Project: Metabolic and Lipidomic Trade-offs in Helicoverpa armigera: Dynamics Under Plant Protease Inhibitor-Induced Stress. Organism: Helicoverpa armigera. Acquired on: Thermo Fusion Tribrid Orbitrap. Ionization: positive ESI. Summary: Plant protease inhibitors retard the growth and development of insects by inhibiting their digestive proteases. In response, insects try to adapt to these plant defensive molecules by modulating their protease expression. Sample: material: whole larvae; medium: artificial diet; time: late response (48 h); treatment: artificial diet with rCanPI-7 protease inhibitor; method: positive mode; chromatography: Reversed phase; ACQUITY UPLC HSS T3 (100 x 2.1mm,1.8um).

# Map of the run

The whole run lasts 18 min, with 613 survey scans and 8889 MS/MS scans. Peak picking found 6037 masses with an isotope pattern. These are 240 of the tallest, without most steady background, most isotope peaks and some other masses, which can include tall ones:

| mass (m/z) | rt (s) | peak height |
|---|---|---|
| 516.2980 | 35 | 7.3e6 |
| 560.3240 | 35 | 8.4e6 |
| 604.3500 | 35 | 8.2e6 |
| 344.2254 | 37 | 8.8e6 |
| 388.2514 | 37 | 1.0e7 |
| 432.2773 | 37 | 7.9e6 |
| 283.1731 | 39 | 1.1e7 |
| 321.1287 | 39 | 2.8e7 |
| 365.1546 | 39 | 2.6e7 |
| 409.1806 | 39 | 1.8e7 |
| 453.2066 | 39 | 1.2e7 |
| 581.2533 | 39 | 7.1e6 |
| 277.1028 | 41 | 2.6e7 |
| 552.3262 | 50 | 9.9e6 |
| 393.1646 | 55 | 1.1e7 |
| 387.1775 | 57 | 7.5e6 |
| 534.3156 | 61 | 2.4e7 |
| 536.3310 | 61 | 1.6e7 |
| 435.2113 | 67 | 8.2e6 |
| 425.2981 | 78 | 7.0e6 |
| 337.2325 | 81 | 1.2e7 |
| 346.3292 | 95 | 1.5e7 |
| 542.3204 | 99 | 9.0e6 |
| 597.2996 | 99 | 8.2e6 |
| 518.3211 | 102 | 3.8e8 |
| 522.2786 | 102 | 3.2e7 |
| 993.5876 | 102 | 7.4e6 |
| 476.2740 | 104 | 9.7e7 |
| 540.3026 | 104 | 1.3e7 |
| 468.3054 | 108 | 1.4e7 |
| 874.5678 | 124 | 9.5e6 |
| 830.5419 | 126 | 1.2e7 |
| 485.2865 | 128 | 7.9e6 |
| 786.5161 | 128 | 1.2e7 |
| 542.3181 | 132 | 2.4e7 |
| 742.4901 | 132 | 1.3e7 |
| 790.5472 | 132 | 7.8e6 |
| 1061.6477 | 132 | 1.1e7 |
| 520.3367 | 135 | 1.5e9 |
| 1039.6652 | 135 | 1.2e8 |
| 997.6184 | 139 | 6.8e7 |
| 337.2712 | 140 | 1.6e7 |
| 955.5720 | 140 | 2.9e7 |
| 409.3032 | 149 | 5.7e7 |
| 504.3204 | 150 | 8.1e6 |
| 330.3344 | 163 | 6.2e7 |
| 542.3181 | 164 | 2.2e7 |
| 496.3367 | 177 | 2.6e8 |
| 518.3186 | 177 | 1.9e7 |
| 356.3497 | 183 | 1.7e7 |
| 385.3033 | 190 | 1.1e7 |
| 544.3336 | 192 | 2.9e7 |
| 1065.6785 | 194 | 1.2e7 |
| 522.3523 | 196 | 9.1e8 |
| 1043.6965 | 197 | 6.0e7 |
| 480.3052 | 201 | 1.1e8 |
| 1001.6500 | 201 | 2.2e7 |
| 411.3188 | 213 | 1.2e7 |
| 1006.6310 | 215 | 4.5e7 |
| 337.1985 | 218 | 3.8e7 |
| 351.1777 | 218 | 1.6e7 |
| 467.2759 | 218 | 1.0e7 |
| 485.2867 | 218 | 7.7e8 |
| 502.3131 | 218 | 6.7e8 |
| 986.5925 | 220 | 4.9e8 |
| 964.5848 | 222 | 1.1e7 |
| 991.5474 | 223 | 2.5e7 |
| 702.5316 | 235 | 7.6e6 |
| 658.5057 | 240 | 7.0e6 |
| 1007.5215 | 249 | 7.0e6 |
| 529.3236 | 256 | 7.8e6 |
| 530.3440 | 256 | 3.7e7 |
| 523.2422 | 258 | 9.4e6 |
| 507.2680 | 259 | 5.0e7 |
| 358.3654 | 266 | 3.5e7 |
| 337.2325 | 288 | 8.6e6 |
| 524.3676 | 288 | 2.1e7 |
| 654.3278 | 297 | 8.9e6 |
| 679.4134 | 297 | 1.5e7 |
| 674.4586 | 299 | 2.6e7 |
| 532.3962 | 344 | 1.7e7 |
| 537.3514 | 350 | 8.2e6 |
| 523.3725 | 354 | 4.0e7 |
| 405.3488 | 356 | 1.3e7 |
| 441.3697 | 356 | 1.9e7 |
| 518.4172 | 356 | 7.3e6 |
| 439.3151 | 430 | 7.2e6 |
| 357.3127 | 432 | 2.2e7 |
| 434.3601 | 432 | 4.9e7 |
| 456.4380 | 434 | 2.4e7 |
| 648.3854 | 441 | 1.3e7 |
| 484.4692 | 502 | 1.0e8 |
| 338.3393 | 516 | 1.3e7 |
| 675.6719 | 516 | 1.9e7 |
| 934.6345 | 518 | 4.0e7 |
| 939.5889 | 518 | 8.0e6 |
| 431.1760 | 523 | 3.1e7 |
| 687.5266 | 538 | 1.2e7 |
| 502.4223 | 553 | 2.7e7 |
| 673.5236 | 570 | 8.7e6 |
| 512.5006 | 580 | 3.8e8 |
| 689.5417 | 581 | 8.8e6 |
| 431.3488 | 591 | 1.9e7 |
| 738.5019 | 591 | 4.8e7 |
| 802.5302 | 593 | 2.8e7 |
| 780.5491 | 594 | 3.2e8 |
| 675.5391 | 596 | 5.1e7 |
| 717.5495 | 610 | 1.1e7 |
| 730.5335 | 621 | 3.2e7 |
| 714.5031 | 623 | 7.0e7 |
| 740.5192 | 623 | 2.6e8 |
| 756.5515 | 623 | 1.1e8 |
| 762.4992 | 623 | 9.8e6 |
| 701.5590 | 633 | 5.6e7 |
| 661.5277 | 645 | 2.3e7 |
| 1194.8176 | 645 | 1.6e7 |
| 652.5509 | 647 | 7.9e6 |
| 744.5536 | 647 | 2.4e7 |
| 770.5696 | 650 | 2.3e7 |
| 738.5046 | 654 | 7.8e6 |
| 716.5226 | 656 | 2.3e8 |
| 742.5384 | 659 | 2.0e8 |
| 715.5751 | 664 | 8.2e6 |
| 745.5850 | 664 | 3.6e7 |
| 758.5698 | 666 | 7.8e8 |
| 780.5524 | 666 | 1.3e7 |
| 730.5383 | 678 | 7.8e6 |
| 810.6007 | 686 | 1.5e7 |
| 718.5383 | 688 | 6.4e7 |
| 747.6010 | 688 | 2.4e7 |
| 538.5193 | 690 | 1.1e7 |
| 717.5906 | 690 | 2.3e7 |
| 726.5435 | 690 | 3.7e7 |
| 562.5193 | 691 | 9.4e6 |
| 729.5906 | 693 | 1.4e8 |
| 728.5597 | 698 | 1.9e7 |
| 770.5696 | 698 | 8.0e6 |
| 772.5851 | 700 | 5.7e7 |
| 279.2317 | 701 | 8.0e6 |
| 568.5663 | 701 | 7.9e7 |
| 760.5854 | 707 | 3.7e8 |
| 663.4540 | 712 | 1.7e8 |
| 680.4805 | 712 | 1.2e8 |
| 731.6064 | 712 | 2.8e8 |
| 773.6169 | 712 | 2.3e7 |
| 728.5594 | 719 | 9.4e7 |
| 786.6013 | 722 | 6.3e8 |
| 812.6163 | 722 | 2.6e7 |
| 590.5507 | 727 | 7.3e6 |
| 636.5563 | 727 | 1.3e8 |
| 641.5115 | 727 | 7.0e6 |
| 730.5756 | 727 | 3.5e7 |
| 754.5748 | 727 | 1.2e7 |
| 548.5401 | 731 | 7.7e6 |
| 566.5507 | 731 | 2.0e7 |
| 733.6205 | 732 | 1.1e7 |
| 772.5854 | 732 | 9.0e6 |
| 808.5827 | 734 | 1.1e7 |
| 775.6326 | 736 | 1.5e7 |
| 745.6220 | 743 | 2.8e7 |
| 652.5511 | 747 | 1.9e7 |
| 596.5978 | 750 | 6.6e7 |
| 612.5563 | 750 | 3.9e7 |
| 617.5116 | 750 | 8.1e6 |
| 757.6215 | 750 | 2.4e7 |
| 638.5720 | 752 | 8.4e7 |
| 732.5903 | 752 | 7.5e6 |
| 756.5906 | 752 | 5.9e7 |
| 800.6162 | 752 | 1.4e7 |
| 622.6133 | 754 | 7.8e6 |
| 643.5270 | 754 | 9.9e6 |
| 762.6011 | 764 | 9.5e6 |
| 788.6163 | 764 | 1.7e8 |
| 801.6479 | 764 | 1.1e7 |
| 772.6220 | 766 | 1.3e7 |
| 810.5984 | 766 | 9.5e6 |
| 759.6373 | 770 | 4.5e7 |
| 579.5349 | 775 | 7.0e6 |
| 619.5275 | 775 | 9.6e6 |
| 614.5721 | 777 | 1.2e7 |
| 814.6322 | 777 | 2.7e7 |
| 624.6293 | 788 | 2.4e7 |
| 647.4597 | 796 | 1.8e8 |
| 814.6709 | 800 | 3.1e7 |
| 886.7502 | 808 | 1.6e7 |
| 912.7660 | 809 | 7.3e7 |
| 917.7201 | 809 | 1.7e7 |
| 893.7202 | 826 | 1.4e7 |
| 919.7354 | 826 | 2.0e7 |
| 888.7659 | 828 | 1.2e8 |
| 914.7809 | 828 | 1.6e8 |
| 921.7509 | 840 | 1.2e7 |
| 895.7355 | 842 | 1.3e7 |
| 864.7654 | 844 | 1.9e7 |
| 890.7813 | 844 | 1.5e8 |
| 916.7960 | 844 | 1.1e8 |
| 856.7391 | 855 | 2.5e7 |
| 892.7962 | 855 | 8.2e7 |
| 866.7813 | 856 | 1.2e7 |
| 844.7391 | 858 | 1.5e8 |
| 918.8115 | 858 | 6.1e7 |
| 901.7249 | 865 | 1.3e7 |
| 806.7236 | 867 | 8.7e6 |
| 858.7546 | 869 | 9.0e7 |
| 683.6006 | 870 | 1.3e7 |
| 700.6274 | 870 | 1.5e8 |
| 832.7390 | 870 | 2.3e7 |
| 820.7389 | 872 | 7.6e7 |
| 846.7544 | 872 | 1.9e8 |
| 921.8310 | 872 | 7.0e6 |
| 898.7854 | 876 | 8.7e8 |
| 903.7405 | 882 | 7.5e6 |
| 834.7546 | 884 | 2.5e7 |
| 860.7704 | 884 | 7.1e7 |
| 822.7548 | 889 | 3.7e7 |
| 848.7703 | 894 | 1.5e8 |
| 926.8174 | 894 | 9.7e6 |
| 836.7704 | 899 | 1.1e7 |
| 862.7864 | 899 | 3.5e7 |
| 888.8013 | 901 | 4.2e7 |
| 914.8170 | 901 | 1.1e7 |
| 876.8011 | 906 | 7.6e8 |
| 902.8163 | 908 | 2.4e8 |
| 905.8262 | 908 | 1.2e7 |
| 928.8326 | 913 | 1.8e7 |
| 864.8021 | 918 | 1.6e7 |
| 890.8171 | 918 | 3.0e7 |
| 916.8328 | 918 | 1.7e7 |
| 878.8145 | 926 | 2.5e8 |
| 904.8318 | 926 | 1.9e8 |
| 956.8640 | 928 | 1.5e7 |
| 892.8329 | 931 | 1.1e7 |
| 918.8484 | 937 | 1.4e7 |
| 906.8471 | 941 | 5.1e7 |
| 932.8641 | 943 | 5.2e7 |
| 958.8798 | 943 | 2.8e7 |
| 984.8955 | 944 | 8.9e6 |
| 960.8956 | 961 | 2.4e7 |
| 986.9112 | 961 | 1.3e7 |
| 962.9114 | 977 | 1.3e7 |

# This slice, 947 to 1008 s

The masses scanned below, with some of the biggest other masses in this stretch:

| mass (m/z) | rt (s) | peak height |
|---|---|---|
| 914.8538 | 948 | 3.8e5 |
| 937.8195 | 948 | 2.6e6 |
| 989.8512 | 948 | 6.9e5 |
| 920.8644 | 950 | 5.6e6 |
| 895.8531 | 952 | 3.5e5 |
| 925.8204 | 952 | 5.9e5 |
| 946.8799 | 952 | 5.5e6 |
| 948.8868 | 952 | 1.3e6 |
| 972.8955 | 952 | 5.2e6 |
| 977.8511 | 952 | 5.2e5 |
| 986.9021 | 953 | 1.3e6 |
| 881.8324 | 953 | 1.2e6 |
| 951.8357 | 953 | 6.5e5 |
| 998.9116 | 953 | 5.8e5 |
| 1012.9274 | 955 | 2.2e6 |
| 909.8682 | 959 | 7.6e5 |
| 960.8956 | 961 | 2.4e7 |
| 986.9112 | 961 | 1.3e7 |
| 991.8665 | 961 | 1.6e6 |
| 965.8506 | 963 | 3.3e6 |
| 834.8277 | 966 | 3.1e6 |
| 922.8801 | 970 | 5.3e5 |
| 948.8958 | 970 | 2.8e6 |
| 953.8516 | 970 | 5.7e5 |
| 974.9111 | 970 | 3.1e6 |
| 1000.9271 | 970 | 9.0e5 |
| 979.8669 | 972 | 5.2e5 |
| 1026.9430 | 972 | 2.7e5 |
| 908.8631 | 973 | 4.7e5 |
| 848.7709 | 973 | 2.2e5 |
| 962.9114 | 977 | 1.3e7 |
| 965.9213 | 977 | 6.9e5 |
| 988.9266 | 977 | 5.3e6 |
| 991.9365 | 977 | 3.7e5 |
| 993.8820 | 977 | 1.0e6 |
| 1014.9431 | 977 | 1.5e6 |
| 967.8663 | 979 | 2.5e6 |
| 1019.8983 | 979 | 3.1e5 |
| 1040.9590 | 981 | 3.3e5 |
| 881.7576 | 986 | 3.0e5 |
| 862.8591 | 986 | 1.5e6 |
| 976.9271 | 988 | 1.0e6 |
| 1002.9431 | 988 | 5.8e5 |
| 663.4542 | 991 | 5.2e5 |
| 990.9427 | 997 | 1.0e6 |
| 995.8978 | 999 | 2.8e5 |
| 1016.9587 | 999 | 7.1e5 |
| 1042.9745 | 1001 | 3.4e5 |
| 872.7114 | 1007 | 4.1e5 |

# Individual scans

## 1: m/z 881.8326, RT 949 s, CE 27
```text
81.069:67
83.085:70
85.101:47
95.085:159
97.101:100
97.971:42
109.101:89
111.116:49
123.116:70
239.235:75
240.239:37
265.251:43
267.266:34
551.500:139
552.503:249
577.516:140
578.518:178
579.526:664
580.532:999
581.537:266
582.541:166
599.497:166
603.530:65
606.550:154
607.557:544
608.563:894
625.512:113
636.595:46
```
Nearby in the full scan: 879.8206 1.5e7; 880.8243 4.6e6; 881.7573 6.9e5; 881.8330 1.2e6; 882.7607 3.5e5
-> Ion formula probably C54H109N2O6+. This ion alone may not settle the call.

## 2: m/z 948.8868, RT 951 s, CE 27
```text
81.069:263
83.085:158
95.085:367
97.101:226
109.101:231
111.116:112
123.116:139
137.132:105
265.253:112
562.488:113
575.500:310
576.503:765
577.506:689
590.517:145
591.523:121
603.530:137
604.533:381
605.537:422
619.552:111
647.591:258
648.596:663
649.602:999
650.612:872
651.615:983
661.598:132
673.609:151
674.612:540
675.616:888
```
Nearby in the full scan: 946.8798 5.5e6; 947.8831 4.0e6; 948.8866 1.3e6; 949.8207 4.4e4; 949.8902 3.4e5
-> Ion formula C60H116NO6+; adduct and structure open. The selected precursor is its M+2 isotope peak.

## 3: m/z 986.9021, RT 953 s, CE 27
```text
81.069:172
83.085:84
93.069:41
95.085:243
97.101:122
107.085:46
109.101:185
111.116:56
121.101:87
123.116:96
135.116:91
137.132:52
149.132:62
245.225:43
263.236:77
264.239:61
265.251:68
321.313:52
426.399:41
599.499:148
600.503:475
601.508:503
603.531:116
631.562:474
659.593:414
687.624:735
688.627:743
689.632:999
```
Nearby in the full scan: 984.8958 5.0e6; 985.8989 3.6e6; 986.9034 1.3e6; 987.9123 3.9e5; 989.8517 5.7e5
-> Ion formula probably C63H118NO6+. Likely class: Glycerolipids. The selected precursor is its M+2 isotope peak.

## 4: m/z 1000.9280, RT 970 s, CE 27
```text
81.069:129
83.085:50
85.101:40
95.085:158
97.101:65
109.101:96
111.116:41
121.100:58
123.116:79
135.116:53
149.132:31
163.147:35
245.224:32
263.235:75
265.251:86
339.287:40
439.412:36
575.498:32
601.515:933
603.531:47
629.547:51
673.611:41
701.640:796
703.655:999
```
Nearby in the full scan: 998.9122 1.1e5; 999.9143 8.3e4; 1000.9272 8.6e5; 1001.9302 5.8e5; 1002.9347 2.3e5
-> Lipid: TG 61:3 (C64H118O6, [M+NH4]+).
Peak formulas, by exact mass: 81.069: C6H9+ | 83.085: C6H11+ | 95.085: C7H11+ | 97.101: C7H13+ | 109.101: C8H13+ | 111.116: C8H15+ | 121.100: C9H13+ | 123.116: C9H15+ | 135.116: C10H15+ | 263.235: C18H31O+ | 265.251: C18H33O+ | 601.515: C39H69O4+ | 603.531: C39H71O4+ | 629.547: C41H73O4+ | 673.611: C44H81O4+ | 701.640: C46H85O4+ | 703.655: C46H87O4+

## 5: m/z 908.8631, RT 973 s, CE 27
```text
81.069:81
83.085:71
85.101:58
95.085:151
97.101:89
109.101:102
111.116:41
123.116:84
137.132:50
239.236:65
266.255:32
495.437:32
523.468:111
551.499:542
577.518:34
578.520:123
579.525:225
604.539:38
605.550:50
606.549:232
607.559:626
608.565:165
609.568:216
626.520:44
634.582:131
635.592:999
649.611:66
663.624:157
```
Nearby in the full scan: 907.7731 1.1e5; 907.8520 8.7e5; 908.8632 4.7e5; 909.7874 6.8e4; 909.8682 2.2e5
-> Ion formula C57H114NO6+; adduct and structure open. A better scan would help confirm this.
Peak formulas, by exact mass: 81.069: C6H9+ | 83.085: C6H11+ | 85.101: C6H13+ | 95.085: C7H11+ | 97.101: C7H13+ | 109.101: C8H13+ | 111.116: C8H15+ | 123.116: C9H15+ | 137.132: C10H17+ | 239.236: C16H31O+ | 523.468: C33H63O4+ | 551.499: C35H67O4+ | 607.559: C39H75O4+ | 635.592: C41H79O4+ | 649.611: C42H81O4+ | 663.624: C43H83O4+

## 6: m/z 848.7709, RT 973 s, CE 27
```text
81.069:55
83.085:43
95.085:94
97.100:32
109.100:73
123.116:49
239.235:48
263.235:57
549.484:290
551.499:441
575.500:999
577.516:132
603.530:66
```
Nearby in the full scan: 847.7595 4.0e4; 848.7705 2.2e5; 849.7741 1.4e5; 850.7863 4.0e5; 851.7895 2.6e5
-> triacylglycerol; TG 50:2; C53H98O6; [M+NH4]+. Only the total of carbons and double bonds is known.
Peak formulas, by exact mass: 81.069: C6H9+ | 83.085: C6H11+ | 95.085: C7H11+ | 109.100: C8H13+ | 123.116: C9H15+ | 239.235: C16H31O+ | 263.235: C18H31O+ | 549.484: C35H65O4+ | 551.499: C35H67O4+ | 575.500: C37H67O4+ | 577.516: C37H69O4+ | 603.530: C39H71O4+

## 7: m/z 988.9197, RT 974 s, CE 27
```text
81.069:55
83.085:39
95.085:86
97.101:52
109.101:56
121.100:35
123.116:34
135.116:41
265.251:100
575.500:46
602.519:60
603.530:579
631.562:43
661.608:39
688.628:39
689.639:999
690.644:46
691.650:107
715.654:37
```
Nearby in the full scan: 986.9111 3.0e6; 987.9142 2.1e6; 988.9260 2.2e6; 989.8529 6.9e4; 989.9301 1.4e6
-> C63H122NO6+; most likely C63H118O6 as [M+NH4]+. No structure assigned.
Peak formulas, by exact mass: 81.069: C6H9+ | 95.085: C7H11+ | 97.101: C7H13+ | 109.101: C8H13+ | 135.116: C10H15+ | 265.251: C18H33O+ | 575.500: C37H67O4+ | 603.530: C39H71O4+ | 631.562: C41H75O4+ | 689.639: C45H85O4+

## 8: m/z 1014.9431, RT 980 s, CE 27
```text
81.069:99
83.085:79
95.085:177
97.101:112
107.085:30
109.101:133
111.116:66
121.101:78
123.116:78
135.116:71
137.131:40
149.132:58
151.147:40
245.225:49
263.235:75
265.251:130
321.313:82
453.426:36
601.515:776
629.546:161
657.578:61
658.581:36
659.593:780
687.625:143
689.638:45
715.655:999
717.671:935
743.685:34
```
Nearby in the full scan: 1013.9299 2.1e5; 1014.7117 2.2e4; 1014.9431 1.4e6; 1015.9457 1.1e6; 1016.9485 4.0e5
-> Level 3: TG 62:3 | C65H120O6 | [M+NH4]+. Only the total of carbons and double bonds is known.
Peak formulas, by exact mass: 81.069: C6H9+ | 83.085: C6H11+ | 95.085: C7H11+ | 97.101: C7H13+ | 109.101: C8H13+ | 111.116: C8H15+ | 121.101: C9H13+ | 123.116: C9H15+ | 135.116: C10H15+ | 137.131: C10H17+ | 149.132: C11H17+ | 245.225: C18H29+ | 263.235: C18H31O+ | 265.251: C18H33O+ | 321.313: C22H41O+ | 601.515: C39H69O4+ | 629.546: C41H73O4+ | 657.578: C43H77O4+ | 659.593: C43H79O4+ | 687.625: C45H83O4+ | 689.638: C45H85O4+ | 715.655: C47H87O4+ | 717.671: C47H89O4+

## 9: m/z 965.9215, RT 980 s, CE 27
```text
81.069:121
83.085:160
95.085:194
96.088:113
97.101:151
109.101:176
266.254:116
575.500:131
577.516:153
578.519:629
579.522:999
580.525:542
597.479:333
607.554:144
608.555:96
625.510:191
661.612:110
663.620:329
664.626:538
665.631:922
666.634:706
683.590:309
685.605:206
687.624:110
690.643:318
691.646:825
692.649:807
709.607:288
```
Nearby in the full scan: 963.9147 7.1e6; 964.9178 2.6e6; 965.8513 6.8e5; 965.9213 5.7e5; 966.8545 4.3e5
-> Ion formula C60H121N2O6+; adduct and structure open. This ion alone may not settle the call.
Peak formulas, by exact mass: 81.069: C6H9+ | 83.085: C6H11+ | 95.085: C7H11+ | 97.101: C7H13+ | 109.101: C8H13+ | 575.500: C32H67N2O6+ | 580.525: C36H70NO4+ | 608.555: C38H74NO4+ | 666.634: C42H84NO4+ | 683.590: C40H79N2O6+ | 685.605: C40H81N2O6+ | 687.624: C40H83N2O6+ | 692.649: C44H86NO4+

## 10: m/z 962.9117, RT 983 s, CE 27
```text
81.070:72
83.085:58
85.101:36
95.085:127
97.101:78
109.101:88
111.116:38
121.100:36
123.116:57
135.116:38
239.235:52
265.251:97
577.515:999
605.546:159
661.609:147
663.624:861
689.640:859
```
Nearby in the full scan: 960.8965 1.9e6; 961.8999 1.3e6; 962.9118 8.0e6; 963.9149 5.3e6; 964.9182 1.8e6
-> [M+NH4]+ of TG 58:1, C61H116O6 (rule-based lipid annotation). Only the total of carbons and double bonds is known.
Peak formulas, by exact mass: 81.070: C6H9+ | 83.085: C6H11+ | 95.085: C7H11+ | 97.101: C7H13+ | 109.101: C8H13+ | 123.116: C9H15+ | 239.235: C16H31O+ | 265.251: C18H33O+ | 577.515: C37H69O4+ | 605.546: C39H73O4+ | 661.609: C43H81O4+ | 663.624: C43H83O4+ | 689.640: C45H85O4+

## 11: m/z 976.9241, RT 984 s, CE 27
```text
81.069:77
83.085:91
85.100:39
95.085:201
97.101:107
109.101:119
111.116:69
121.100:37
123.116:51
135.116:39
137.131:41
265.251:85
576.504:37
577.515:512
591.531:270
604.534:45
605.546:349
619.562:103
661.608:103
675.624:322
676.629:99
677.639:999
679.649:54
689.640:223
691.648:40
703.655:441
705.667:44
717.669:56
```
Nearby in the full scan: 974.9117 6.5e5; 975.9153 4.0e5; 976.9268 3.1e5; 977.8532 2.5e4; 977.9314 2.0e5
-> Level 3: TG 59:1 | C62H118O6 | [M+NH4]+. Only the total of carbons and double bonds is known.
Peak formulas, by exact mass: 81.069: C6H9+ | 83.085: C6H11+ | 95.085: C7H11+ | 97.101: C7H13+ | 109.101: C8H13+ | 111.116: C8H15+ | 123.116: C9H15+ | 137.131: C10H17+ | 265.251: C18H33O+ | 577.515: C37H69O4+ | 591.531: C38H71O4+ | 605.546: C39H73O4+ | 619.562: C40H75O4+ | 661.608: C43H81O4+ | 675.624: C44H83O4+ | 677.639: C44H85O4+ | 689.640: C45H85O4+ | 703.655: C46H87O4+ | 705.667: C46H89O4+ | 717.669: C47H89O4+

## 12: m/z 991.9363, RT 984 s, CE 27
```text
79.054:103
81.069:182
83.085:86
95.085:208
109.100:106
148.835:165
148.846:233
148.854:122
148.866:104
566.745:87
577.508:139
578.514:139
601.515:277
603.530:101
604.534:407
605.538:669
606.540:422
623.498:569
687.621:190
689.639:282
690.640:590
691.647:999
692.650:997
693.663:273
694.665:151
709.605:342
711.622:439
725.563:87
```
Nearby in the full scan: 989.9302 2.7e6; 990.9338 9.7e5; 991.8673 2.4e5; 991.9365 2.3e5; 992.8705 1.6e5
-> Ion formula C62H123N2O6+; adduct and structure open. This ion alone may not settle the call.
Peak formulas, by exact mass: 79.054: C6H7+ | 81.069: C6H9+ | 83.085: C6H11+ | 95.085: C7H11+ | 109.100: C8H13+ | 578.514: C36H68NO4+ | 601.515: C34H69N2O6+ | 603.530: C34H71N2O6+ | 605.538: C38H71NO4+• | 606.540: C38H72NO4+ | 687.621: C40H83N2O6+ | 690.640: C44H84NO4+ | 692.650: C44H86NO4+ | 694.665: C44H88NO4+ | 709.605: C42H81N2O6+ | 711.622: C42H83N2O6+

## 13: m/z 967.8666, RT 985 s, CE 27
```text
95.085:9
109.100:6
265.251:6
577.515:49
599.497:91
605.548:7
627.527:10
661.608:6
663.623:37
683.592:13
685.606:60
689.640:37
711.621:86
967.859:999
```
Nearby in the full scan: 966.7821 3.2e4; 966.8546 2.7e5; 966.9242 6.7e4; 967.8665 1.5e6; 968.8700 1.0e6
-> Appears at about the same time as scan 10, and together they fit one molecule, C61H116O6, as [M+NH4]+ there and [M+Na]+ here. The ion is then C61H116NaO6+.
Peak formulas, by exact mass: 95.085: C7H11+ | 109.100: C8H13+ | 265.251: C18H33O+ | 599.497: C37H68NaO4+ | 627.527: C39H72NaO4+ | 683.592: C43H80NaO4+ | 711.621: C45H84NaO4+ | 967.859: precursor

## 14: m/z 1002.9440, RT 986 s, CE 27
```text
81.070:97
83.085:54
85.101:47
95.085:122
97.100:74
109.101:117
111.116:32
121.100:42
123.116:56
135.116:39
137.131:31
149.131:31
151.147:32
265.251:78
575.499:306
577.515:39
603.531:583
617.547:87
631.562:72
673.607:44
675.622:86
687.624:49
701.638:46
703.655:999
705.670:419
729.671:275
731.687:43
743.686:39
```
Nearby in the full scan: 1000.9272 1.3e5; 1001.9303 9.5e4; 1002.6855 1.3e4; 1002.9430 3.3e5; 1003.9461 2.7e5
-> [M+NH4]+ of TG 61:2, C64H120O6 (rule-based lipid annotation). Only the total of carbons and double bonds is known.
Peak formulas, by exact mass: 81.070: C6H9+ | 83.085: C6H11+ | 85.101: C6H13+ | 95.085: C7H11+ | 97.100: C7H13+ | 109.101: C8H13+ | 121.100: C9H13+ | 123.116: C9H15+ | 265.251: C18H33O+ | 575.499: C37H67O4+ | 603.531: C39H71O4+ | 617.547: C40H73O4+ | 631.562: C41H75O4+ | 673.607: C44H81O4+ | 675.622: C44H83O4+ | 687.624: C45H83O4+ | 701.638: C46H85O4+ | 703.655: C46H87O4+ | 705.670: C46H89O4+ | 729.671: C48H89O4+ | 731.687: C48H91O4+

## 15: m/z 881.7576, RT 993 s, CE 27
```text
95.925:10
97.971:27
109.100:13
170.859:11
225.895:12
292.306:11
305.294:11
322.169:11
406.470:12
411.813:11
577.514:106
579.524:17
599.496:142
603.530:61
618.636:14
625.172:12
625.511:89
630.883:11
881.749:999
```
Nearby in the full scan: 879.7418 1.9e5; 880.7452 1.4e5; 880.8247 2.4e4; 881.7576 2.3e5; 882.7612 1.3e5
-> C55H102NaO6+; most likely C55H102O6 as [M+Na]+. No structure assigned.
Peak formulas, by exact mass: 109.100: C8H13+ | 625.511: C39H70NaO4+ | 881.749: precursor

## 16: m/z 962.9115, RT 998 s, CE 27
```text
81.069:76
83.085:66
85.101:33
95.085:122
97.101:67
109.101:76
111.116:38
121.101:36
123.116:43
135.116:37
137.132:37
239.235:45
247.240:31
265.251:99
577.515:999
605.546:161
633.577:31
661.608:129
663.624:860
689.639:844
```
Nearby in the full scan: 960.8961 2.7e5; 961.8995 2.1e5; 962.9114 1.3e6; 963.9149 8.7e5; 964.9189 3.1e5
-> triacylglycerol; TG 58:1; C61H116O6; [M+NH4]+.
Peak formulas, by exact mass: 81.069: C6H9+ | 83.085: C6H11+ | 95.085: C7H11+ | 97.101: C7H13+ | 109.101: C8H13+ | 123.116: C9H15+ | 239.235: C16H31O+ | 265.251: C18H33O+ | 577.515: C37H69O4+ | 605.546: C39H73O4+ | 661.608: C43H81O4+ | 663.624: C43H83O4+ | 689.639: C45H85O4+

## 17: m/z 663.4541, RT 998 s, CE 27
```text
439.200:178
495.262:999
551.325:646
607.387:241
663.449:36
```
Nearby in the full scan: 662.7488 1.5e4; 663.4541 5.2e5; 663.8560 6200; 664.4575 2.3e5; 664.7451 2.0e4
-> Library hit: Tris(2,4-di-tert-butylphenyl)phosphate; C42H63O4P; [M+H]+; CC(C)(C)c1ccc(OP(=O)(Oc2ccc(C(C)(C)C)cc2C(C)(C)C)Oc2ccc(C(C)(C)C)cc2C(C)(C)C)c(C(C)(C)C)c1. A positional isomer or stereoisomer could give the same spectrum.
Peak formulas, by exact mass: 439.200: C26H32O4P+ | 495.262: C30H40O4P+ | 551.325: C34H48O4P+ | 607.387: C38H56O4P+ loss of C4H8 | 663.449: precursor

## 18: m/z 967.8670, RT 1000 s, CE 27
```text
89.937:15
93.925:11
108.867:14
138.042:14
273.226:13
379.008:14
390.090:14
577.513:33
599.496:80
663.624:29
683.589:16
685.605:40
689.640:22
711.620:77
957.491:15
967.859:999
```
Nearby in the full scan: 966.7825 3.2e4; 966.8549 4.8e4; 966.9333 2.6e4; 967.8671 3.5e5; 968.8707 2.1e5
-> This mass peaks at the same time as that of scan 10, and together they fit one molecule, C61H116O6, as [M+NH4]+ there and [M+Na]+ here. The ion is then C61H116NaO6+.
Peak formulas, by exact mass: 599.496: C37H68NaO4+ | 683.589: C43H80NaO4+ | 711.620: C45H84NaO4+ | 967.859: precursor

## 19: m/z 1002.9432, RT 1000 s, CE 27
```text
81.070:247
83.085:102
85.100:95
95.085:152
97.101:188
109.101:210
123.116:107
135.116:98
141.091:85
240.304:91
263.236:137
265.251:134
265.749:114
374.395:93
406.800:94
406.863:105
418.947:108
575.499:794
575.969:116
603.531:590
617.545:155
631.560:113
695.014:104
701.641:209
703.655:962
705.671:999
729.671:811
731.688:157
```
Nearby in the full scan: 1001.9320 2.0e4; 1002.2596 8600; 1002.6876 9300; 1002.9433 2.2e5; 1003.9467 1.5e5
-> Lipid: TG 61:2 (C64H120O6, [M+NH4]+).
Peak formulas, by exact mass: 81.070: C6H9+ | 83.085: C6H11+ | 85.100: C6H13+ | 95.085: C7H11+ | 97.101: C7H13+ | 109.101: C8H13+ | 123.116: C9H15+ | 135.116: C10H15+ | 263.236: C18H31O+ | 265.251: C18H33O+ | 575.499: C37H67O4+ | 603.531: C39H71O4+ | 617.545: C40H73O4+ | 631.560: C41H75O4+ | 701.641: C46H85O4+ | 703.655: C46H87O4+ | 705.671: C46H89O4+ | 729.671: C48H89O4+ | 731.688: C48H91O4+

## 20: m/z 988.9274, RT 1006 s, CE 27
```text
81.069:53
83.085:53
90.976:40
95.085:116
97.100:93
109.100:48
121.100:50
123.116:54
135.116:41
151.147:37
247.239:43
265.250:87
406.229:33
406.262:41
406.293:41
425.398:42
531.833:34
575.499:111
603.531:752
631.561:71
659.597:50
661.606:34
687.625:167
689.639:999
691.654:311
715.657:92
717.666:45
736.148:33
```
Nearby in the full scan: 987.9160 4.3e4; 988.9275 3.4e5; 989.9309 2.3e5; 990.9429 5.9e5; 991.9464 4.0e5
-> triacylglycerol; TG 60:2; C63H118O6; [M+NH4]+. Sum composition; the individual chains are not resolved.
Peak formulas, by exact mass: 81.069: C6H9+ | 83.085: C6H11+ | 95.085: C7H11+ | 97.100: C7H13+ | 109.100: C8H13+ | 121.100: C9H13+ | 123.116: C9H15+ | 135.116: C10H15+ | 247.239: C18H31+ | 265.250: C18H33O+ | 406.293: C24H40NO4+ | 425.398: C27H53O3+ | 575.499: C37H67O4+ | 603.531: C39H71O4+ | 631.561: C41H75O4+ | 659.597: C43H79O4+ | 687.625: C45H83O4+ | 689.639: C45H85O4+ | 691.654: C45H87O4+ | 715.657: C47H87O4+

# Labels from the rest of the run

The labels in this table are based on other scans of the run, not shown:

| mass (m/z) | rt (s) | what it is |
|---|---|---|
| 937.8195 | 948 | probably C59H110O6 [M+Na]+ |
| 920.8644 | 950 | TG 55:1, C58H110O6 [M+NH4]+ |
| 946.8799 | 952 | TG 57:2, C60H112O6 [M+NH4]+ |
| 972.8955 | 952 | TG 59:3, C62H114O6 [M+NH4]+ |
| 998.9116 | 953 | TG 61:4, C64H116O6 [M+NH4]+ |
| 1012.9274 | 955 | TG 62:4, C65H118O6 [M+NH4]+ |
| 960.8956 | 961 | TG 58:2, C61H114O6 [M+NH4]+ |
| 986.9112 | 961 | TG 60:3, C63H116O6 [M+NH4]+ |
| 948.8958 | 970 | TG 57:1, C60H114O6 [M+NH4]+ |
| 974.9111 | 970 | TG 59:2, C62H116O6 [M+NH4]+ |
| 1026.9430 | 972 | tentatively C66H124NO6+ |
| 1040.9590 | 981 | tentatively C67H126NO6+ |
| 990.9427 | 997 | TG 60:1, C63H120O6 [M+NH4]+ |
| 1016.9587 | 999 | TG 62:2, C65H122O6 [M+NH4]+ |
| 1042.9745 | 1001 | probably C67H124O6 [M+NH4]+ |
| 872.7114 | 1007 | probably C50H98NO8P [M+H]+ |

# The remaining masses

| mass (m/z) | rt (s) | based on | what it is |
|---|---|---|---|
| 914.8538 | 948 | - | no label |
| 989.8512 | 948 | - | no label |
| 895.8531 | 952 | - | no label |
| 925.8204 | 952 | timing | probably [M+Na]+ of the molecule that gives 920.8644 (TG 55:1) |
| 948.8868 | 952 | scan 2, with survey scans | probably an isotope peak of 946.8799 |
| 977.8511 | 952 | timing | probably [M+Na]+ of the molecule that gives 972.8955 (TG 59:3) |
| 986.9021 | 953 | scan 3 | perhaps an isotope peak of C63H118NO6+ |
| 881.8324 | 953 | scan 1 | tentatively C54H109N2O6+ |
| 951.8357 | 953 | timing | probably [M+Na]+ of the molecule that gives 946.8799 (TG 57:2) |
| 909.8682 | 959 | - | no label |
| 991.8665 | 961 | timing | probably [M+Na]+ of the molecule that gives 986.9112 (TG 60:3) |
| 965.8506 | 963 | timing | probably [M+Na]+ of the molecule that gives 960.8956 (TG 58:2) |
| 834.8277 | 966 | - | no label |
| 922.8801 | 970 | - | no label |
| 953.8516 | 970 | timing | probably [M+Na]+ of the molecule that gives 948.8958 (TG 57:1) |
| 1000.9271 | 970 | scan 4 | TG 61:3, C64H118O6 [M+NH4]+ |
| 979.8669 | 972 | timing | probably [M+Na]+ of the molecule that gives 974.9111 (TG 59:2) |
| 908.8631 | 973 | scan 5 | probably C57H114NO6+ |
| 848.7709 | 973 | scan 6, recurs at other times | TG 50:2, C53H98O6 [M+NH4]+ (perhaps background, or a peak's tail) |
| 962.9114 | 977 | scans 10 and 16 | TG 58:1, C61H116O6 [M+NH4]+ |
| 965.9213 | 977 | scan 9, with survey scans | probably an isotope peak of 962.9114, and not the ion that its scan alone suggests |
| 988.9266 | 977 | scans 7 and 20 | TG 60:2, C63H118O6 [M+NH4]+ |
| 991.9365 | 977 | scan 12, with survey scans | probably an isotope peak of 988.9266, and not the ion that its scan alone suggests |
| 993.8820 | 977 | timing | probably [M+Na]+ of the molecule that gives 988.9266 (TG 60:2) |
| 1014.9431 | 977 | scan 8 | TG 62:3, C65H120O6 [M+NH4]+ |
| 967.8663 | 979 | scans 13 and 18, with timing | probably [M+Na]+ of the molecule that gives 962.9114 (TG 58:1) |
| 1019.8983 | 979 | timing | probably [M+Na]+ of the molecule that gives 1014.9431 (TG 62:3) |
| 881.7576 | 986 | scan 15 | probably C55H102O6 [M+Na]+ |
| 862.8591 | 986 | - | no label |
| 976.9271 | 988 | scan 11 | TG 59:1, C62H118O6 [M+NH4]+ |
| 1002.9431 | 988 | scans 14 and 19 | TG 61:2, C64H120O6 [M+NH4]+ |
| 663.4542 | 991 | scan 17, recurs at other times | putatively Tris(2,4-di-tert-butylphenyl)phosphate, C42H63O4P [M+H]+, usually a lab contaminant (perhaps background, or a peak's tail) |
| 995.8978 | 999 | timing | probably [M+Na]+ of the molecule that gives 990.9427 (TG 60:1) |

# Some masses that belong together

- At 950 s, 2 masses probably come from one molecule, TG 55:1 (C58H110O6): 920.8644 [M+NH4]+ and 925.8204 [M+Na]+.
- At 952 s, 2 masses probably come from one molecule, TG 57:2 (C60H112O6): 946.8799 [M+NH4]+ and 951.8357 [M+Na]+.
- At 952 s, 2 masses probably come from one molecule, TG 59:3 (C62H114O6): 972.8955 [M+NH4]+ and 977.8511 [M+Na]+.
- At 961 s, 2 masses probably come from one molecule, TG 58:2 (C61H114O6): 960.8956 [M+NH4]+ and 965.8506 [M+Na]+.
- At 961 s, 2 masses probably come from one molecule, TG 60:3 (C63H116O6): 986.9112 [M+NH4]+ and 991.8665 [M+Na]+.
- At 970 s, 2 masses probably come from one molecule, TG 59:2 (C62H116O6): 974.9111 [M+NH4]+ and 979.8669 [M+Na]+.
- At 970 s, 2 masses probably come from one molecule, TG 57:1 (C60H114O6): 948.8958 [M+NH4]+ and 953.8516 [M+Na]+.
- At 977 s, 2 masses probably come from one molecule, TG 58:1 (C61H116O6): 962.9114 [M+NH4]+ and 967.8663 [M+Na]+.
- At 977 s, 2 masses probably come from one molecule, TG 60:2 (C63H118O6): 988.9266 [M+NH4]+ and 993.8820 [M+Na]+.
- At 977 s, 2 masses probably come from one molecule, TG 62:3 (C65H120O6): 1014.9431 [M+NH4]+ and 1019.8983 [M+Na]+.
- At 997 s, 2 masses probably come from one molecule, TG 60:1 (C63H120O6): 990.9427 [M+NH4]+ and 995.8978 [M+Na]+.